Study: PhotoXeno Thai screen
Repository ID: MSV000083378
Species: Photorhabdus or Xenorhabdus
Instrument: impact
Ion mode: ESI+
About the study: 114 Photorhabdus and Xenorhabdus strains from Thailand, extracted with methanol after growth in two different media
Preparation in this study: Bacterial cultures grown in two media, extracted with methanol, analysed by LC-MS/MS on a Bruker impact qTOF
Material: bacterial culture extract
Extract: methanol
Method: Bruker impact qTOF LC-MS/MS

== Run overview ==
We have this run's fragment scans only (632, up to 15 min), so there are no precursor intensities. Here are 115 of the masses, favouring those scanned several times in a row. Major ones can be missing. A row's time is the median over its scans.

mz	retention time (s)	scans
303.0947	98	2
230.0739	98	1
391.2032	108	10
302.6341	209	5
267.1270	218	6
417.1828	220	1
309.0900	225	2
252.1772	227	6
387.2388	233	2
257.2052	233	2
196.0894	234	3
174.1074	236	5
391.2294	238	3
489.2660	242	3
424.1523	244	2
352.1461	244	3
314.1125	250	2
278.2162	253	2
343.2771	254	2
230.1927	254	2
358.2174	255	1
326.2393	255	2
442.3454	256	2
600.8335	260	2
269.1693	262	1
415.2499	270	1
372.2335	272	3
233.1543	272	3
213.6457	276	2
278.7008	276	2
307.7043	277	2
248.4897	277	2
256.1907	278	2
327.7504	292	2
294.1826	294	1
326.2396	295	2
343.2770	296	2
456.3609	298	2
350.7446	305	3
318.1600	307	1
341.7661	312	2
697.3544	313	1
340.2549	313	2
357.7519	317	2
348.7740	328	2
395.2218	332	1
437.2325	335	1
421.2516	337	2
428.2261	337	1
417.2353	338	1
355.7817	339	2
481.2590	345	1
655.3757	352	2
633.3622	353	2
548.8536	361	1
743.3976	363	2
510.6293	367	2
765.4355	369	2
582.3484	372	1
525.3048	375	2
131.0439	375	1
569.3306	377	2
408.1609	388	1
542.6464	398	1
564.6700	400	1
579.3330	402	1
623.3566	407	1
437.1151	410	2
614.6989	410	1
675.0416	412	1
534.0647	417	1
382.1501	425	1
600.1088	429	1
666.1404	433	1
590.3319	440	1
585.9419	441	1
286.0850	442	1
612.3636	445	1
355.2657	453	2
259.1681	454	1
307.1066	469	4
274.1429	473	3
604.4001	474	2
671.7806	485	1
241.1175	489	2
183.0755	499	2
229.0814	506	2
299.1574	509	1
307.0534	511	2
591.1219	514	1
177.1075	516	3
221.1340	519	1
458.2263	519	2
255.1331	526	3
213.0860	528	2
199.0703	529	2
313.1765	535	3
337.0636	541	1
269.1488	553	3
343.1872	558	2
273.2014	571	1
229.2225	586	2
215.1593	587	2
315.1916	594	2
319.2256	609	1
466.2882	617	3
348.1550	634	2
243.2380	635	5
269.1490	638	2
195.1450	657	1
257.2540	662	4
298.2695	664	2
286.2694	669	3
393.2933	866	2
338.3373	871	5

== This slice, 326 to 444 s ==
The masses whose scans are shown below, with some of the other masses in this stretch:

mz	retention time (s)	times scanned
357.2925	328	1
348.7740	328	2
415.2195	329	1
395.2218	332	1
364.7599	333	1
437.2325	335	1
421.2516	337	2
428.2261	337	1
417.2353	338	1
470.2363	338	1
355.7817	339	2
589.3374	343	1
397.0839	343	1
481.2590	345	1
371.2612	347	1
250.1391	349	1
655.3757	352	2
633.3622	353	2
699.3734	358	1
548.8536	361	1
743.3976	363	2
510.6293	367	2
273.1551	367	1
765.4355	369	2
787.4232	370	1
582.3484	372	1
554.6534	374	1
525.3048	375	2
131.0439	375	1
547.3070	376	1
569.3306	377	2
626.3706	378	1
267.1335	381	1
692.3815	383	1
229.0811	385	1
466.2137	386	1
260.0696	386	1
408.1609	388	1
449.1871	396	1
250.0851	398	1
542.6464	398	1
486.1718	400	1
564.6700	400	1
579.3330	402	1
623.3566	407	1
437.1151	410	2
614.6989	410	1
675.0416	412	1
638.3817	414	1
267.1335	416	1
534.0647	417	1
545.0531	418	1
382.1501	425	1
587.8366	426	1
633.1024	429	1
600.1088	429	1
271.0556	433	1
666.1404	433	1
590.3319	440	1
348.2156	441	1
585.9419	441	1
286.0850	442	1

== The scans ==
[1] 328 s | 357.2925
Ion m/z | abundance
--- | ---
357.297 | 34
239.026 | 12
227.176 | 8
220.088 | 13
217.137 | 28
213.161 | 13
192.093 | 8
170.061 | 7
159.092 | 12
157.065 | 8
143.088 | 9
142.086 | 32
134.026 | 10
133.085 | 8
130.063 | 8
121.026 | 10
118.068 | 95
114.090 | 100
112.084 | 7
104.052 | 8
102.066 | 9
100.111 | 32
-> Low-mass fragments fit 100.111 C6H14N+. Formula: undetermined. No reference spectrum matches.

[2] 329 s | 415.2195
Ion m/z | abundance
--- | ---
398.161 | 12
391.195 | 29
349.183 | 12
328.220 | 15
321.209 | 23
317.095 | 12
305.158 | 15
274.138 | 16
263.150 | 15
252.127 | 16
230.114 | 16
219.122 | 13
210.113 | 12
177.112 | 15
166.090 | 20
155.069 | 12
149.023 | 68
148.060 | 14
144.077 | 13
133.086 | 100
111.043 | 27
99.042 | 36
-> Formula: undetermined. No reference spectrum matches.

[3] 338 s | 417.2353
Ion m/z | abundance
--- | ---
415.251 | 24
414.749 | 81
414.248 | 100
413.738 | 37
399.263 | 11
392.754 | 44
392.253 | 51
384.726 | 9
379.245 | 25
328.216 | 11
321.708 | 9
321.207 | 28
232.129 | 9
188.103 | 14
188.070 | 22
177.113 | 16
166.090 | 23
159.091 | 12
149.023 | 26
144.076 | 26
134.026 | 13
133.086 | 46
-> Tentative composition C23H33N2O5+. A better scan would help confirm this. Some main peaks are unassigned, so the spectrum may be mixed.

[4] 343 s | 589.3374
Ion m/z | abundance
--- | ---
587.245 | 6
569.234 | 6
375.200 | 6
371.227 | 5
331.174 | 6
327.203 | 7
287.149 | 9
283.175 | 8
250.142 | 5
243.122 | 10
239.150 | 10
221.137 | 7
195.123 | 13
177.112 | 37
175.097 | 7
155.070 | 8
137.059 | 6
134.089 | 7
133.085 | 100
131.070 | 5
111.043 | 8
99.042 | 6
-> Formula candidates: C33H49O9+ 0.09. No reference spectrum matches.

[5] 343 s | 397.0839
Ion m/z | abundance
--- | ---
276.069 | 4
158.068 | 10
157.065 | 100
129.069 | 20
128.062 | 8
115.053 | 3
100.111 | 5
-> Tentative composition C17H21N2O5S2+.
Ranked candidates for C17H20N2O5S2 [M+H]+:
  NC(CSSCC(NC(=O)C=CC=Cc1ccccc1)C(=O)O)C(=O)O (in silico) (16%)
  not listed (84%)
Assigned peaks:
  m/z 157.065 C11H9O+
  m/z 129.069 C10H9+
  m/z 100.111 C6H14N+

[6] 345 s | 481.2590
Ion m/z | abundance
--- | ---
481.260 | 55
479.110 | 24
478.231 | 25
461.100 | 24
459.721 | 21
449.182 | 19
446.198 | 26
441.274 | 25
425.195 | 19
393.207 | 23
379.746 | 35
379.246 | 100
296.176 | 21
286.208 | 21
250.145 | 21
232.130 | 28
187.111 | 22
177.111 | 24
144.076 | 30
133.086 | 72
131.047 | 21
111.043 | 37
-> Tentative composition C20H42NaO11+. A better scan would help confirm this.

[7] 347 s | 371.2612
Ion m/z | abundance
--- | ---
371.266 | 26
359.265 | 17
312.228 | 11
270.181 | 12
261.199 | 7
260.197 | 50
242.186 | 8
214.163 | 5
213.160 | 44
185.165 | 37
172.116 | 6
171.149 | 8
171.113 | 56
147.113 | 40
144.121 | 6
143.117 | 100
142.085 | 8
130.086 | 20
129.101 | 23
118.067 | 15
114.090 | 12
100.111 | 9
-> Low-mass fragments fit 100.111 C6H14N+. Formula candidates: C18H35N4O4+ 0.15. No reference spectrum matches.

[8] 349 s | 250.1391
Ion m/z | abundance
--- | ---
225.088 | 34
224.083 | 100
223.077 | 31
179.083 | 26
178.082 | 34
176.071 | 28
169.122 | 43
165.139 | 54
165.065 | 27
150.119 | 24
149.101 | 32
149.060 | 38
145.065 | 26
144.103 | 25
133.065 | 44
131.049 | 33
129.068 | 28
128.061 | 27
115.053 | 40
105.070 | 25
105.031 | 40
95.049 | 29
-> Tentative composition C14H20NO3+. A better scan would help confirm this.

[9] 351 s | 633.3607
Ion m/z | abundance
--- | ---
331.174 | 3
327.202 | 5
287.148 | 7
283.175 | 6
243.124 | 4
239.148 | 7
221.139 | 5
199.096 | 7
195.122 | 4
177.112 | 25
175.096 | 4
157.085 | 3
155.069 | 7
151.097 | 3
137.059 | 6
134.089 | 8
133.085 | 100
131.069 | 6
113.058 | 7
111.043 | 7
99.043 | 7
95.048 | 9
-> Tentative composition C28H57O15+. A better scan would help confirm this.
Ranked candidates for C28H56O15 [M+H]+:
  COC(=O)CCOCCOCCOCCOCCOCCOCCOCCOCCOCCOCCOCCOCCO (24%)
  CC(=O)OCCOCCOCCOCCOCCOCCOCCOCCOCCOCCOCCOCCOCCO (6%)
  not listed (70%)
Assigned peaks:
  m/z 327.202 C14H31O8+
  m/z 287.148 C14H23O6+
  m/z 283.175 C12H27O7+
  m/z 243.124 C12H19O5+
  m/z 239.148 C10H23O6+
  m/z 221.139 C10H21O5+
  m/z 199.096 C10H15O4+
  m/z 155.069 C8H11O3+
  m/z 137.059 C8H9O2+
  m/z 131.069 C6H11O3+
  m/z 113.058 C6H9O2+
  m/z 111.043 C6H7O2+
  m/z 99.043 C5H7O2+
  m/z 95.048 C6H7O+

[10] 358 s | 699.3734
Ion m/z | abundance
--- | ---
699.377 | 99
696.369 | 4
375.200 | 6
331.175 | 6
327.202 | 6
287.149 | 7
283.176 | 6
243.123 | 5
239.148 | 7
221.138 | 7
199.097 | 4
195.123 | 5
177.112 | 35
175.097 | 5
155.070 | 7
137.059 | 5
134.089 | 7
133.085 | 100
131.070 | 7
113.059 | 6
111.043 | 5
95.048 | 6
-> Formula candidates: C32H59O16+ 0.32; C39H55O11+ 0.10. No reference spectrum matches.

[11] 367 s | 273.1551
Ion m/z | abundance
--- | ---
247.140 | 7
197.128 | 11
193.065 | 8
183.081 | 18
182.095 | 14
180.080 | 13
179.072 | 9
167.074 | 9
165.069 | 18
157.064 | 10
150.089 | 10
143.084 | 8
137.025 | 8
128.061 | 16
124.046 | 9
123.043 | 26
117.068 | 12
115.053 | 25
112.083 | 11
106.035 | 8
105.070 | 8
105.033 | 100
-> Formula candidates: C16H21N2O2+ 0.15. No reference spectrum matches.

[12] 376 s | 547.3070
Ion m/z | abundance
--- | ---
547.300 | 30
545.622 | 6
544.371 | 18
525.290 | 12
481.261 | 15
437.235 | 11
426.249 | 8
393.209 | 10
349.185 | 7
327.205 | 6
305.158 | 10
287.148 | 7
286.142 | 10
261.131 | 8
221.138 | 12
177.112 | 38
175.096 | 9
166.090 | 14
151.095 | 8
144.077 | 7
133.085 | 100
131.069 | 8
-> Formula candidates: C27H47O11+ 0.18. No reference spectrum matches.

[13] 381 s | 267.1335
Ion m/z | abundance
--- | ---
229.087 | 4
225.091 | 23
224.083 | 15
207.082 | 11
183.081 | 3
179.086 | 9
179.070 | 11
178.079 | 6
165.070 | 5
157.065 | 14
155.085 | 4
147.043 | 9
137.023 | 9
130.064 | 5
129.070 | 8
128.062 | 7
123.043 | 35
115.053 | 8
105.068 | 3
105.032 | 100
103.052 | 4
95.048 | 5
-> Formula candidates: C18H19O2+ 0.20. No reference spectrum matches.

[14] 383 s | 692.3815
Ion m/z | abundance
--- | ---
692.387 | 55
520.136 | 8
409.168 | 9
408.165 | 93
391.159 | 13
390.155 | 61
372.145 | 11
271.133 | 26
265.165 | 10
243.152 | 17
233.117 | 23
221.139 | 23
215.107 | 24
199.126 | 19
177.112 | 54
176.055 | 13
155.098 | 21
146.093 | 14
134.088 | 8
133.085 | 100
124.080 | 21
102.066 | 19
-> Tentative composition C33H58NO14+. A better scan would help confirm this.
Assigned peaks:
  m/z 692.387 C33H58NO14+ precursor
  m/z 408.165 C13H30NO13+
  m/z 390.155 C13H28NO12+
  m/z 265.165 C12H25O6+
  m/z 233.117 C14H17O3+
  m/z 215.107 C14H15O2+
  m/z 176.055 C6H10NO5+

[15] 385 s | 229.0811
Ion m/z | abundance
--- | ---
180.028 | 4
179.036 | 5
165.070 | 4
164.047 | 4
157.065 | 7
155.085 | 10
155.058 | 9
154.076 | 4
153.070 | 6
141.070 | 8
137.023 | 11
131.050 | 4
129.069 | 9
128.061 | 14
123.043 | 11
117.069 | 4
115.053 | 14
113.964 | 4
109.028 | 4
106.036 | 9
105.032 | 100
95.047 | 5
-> Formula candidates: C9H13N2O5+ 0.17. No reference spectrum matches.

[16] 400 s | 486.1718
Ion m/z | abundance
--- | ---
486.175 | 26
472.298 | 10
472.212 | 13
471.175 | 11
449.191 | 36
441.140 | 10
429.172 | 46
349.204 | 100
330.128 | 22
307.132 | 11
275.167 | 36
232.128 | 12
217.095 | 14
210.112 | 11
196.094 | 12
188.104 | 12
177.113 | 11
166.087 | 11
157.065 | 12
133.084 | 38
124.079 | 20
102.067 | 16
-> Formula candidates: C25H28NO9+ 0.36. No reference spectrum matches.

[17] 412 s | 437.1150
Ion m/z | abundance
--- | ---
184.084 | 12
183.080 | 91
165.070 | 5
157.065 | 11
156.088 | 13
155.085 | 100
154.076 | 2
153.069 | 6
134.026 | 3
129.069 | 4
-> Formula candidates: C21H22N2NaO5S+ 0.18. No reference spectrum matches.

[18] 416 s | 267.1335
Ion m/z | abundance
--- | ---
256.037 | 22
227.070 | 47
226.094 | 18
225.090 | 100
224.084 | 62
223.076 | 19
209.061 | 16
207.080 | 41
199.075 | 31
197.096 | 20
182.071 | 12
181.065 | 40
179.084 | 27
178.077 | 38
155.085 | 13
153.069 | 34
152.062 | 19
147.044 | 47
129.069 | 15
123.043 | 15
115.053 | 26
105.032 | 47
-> Probably not a sample metabolite as such: calcium adduct ion, CaC15H24Na+.

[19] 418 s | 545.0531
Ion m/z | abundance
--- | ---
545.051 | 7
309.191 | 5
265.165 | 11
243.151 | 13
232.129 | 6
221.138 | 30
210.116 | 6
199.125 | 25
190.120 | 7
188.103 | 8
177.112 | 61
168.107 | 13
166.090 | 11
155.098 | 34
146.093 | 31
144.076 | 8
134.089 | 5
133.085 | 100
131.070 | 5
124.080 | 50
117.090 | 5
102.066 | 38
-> Tentative composition C26H17N4O6S2+. This ion alone may not settle the call.

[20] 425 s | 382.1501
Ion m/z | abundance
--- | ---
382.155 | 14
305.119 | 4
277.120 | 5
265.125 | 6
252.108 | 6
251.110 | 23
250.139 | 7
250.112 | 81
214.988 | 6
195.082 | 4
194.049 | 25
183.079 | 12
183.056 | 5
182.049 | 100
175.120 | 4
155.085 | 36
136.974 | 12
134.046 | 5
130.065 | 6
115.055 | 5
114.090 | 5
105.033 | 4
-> Tentatively CSc1nc(NCC=C(C)C)c2ncn(C3OC(CO)C(O)C3O)c2n1 (C16H23N5O4S, [M+H]+).
Ranked candidates for C16H23N5O4S [M+H]+:
  CSc1nc(NCC=C(C)C)c2ncn(C3OC(CO)C(O)C3O)c2n1 (61%)
  not listed (39%)
Assigned peaks:
  m/z 382.155 C16H24N5O4S+ precursor
  m/z 305.119 C14H17N4O4+
  m/z 250.112 C11H16N5S+
  m/z 214.988 C5H3N4O4S+
  m/z 195.082 C11H15OS+
  m/z 175.120 C11H15N2+
  m/z 155.085 C12H11+
  m/z 130.065 C9H8N+
  m/z 114.090 C6H12NO+
  m/z 105.033 C7H5O+

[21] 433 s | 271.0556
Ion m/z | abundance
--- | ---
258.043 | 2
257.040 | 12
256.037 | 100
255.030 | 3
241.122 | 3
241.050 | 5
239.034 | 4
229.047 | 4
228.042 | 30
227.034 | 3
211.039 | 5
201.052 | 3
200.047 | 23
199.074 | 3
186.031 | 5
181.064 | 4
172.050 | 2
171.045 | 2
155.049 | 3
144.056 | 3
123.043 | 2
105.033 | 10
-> Tentative composition C15H11O5+. A better scan would help confirm this.
Assigned peaks:
  m/z 241.050 C14H9O4+
  m/z 211.039 C13H7O3+
  m/z 181.064 C13H9O+
  m/z 105.033 C7H5O+

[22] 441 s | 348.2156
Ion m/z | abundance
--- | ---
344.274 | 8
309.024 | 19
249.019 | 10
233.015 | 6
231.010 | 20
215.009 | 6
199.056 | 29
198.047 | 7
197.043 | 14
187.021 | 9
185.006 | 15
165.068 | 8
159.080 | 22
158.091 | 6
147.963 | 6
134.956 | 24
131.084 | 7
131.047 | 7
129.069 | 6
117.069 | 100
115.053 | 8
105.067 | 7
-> Tentative composition C20H30NO4+.
Assigned peaks:
  m/z 165.068 C13H9+
  m/z 159.080 C11H11O+
  m/z 131.084 C10H11+
  m/z 131.047 C9H7O+
  m/z 129.069 C10H9+
  m/z 117.069 C9H9+
  m/z 115.053 C9H7+

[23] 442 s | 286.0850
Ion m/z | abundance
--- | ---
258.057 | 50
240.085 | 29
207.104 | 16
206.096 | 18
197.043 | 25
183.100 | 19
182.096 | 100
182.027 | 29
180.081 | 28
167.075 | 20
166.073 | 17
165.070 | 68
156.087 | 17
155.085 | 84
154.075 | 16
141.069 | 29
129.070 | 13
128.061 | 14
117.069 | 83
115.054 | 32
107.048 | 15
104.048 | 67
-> Formula candidates: C16H16NO2S+ 0.08. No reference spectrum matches.

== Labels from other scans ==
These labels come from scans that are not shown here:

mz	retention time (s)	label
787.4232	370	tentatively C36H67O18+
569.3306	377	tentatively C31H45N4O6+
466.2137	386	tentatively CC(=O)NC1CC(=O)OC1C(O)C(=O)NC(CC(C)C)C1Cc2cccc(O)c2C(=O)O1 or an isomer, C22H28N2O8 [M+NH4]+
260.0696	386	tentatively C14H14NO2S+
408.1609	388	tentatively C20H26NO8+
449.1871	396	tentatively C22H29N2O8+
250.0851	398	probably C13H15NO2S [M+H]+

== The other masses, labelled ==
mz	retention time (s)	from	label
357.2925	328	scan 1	unassigned
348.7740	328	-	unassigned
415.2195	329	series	likely a PEG-type polymer or detergent, one of a series 44.026 Da apart in neutral mass
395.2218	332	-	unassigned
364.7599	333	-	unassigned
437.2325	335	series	likely a PEG-type polymer or detergent, one of a series 44.026 Da apart in neutral mass
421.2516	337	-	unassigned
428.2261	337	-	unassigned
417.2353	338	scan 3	tentatively C23H33N2O5+ (the spectrum may be mixed)
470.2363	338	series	likely a PEG-type polymer or detergent, one of a series 44.026 Da apart in neutral mass
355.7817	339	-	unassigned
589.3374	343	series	likely a PEG-type polymer or detergent, one of a series 44.026 Da apart in neutral mass
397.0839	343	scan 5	tentatively C17H21N2O5S2+
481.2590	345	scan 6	tentatively C20H42NaO11+, in a PEG-type series, so probably a contaminant
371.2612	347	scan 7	unassigned
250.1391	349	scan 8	tentatively C14H20NO3+
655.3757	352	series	likely a PEG-type polymer or detergent, one of a series 44.026 Da apart in neutral mass
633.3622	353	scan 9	tentatively C28H57O15+, in a PEG-type series, so probably a contaminant
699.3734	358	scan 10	unassigned
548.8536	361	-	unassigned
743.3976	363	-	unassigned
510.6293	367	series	likely a PEG-type polymer or detergent, one of a series 44.026 Da apart in neutral mass
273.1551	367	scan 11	unassigned
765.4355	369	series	likely a PEG-type polymer or detergent, one of a series 44.026 Da apart in neutral mass
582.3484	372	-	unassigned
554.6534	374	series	likely a PEG-type polymer or detergent, one of a series 44.026 Da apart in neutral mass
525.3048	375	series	likely a PEG-type polymer or detergent, one of a series 44.026 Da apart in neutral mass
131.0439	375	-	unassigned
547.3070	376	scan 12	unassigned
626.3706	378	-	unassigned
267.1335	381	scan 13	unassigned
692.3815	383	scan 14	tentatively C33H58NO14+, in a PEG-type series, so probably a contaminant
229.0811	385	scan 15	unassigned
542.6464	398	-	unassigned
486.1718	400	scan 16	unassigned
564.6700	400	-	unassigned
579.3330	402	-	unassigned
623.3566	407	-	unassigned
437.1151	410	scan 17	unassigned
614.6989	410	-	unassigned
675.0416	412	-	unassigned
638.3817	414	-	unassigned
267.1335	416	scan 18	probably a calcium adduct ion
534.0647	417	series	likely a PEG-type polymer or detergent, one of a series 44.026 Da apart in neutral mass
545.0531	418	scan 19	tentatively C26H17N4O6S2+
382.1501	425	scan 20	tentatively CSc1nc(NCC=C(C)C)c2ncn(C3OC(CO)C(O)C3O)c2n1, C16H23N5O4S [M+H]+
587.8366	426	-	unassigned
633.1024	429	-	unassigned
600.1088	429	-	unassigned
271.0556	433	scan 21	tentatively C15H11O5+
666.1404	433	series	likely a PEG-type polymer or detergent, one of a series 44.026 Da apart in neutral mass
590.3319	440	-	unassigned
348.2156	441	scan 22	tentatively C20H30NO4+
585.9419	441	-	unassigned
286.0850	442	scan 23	unassigned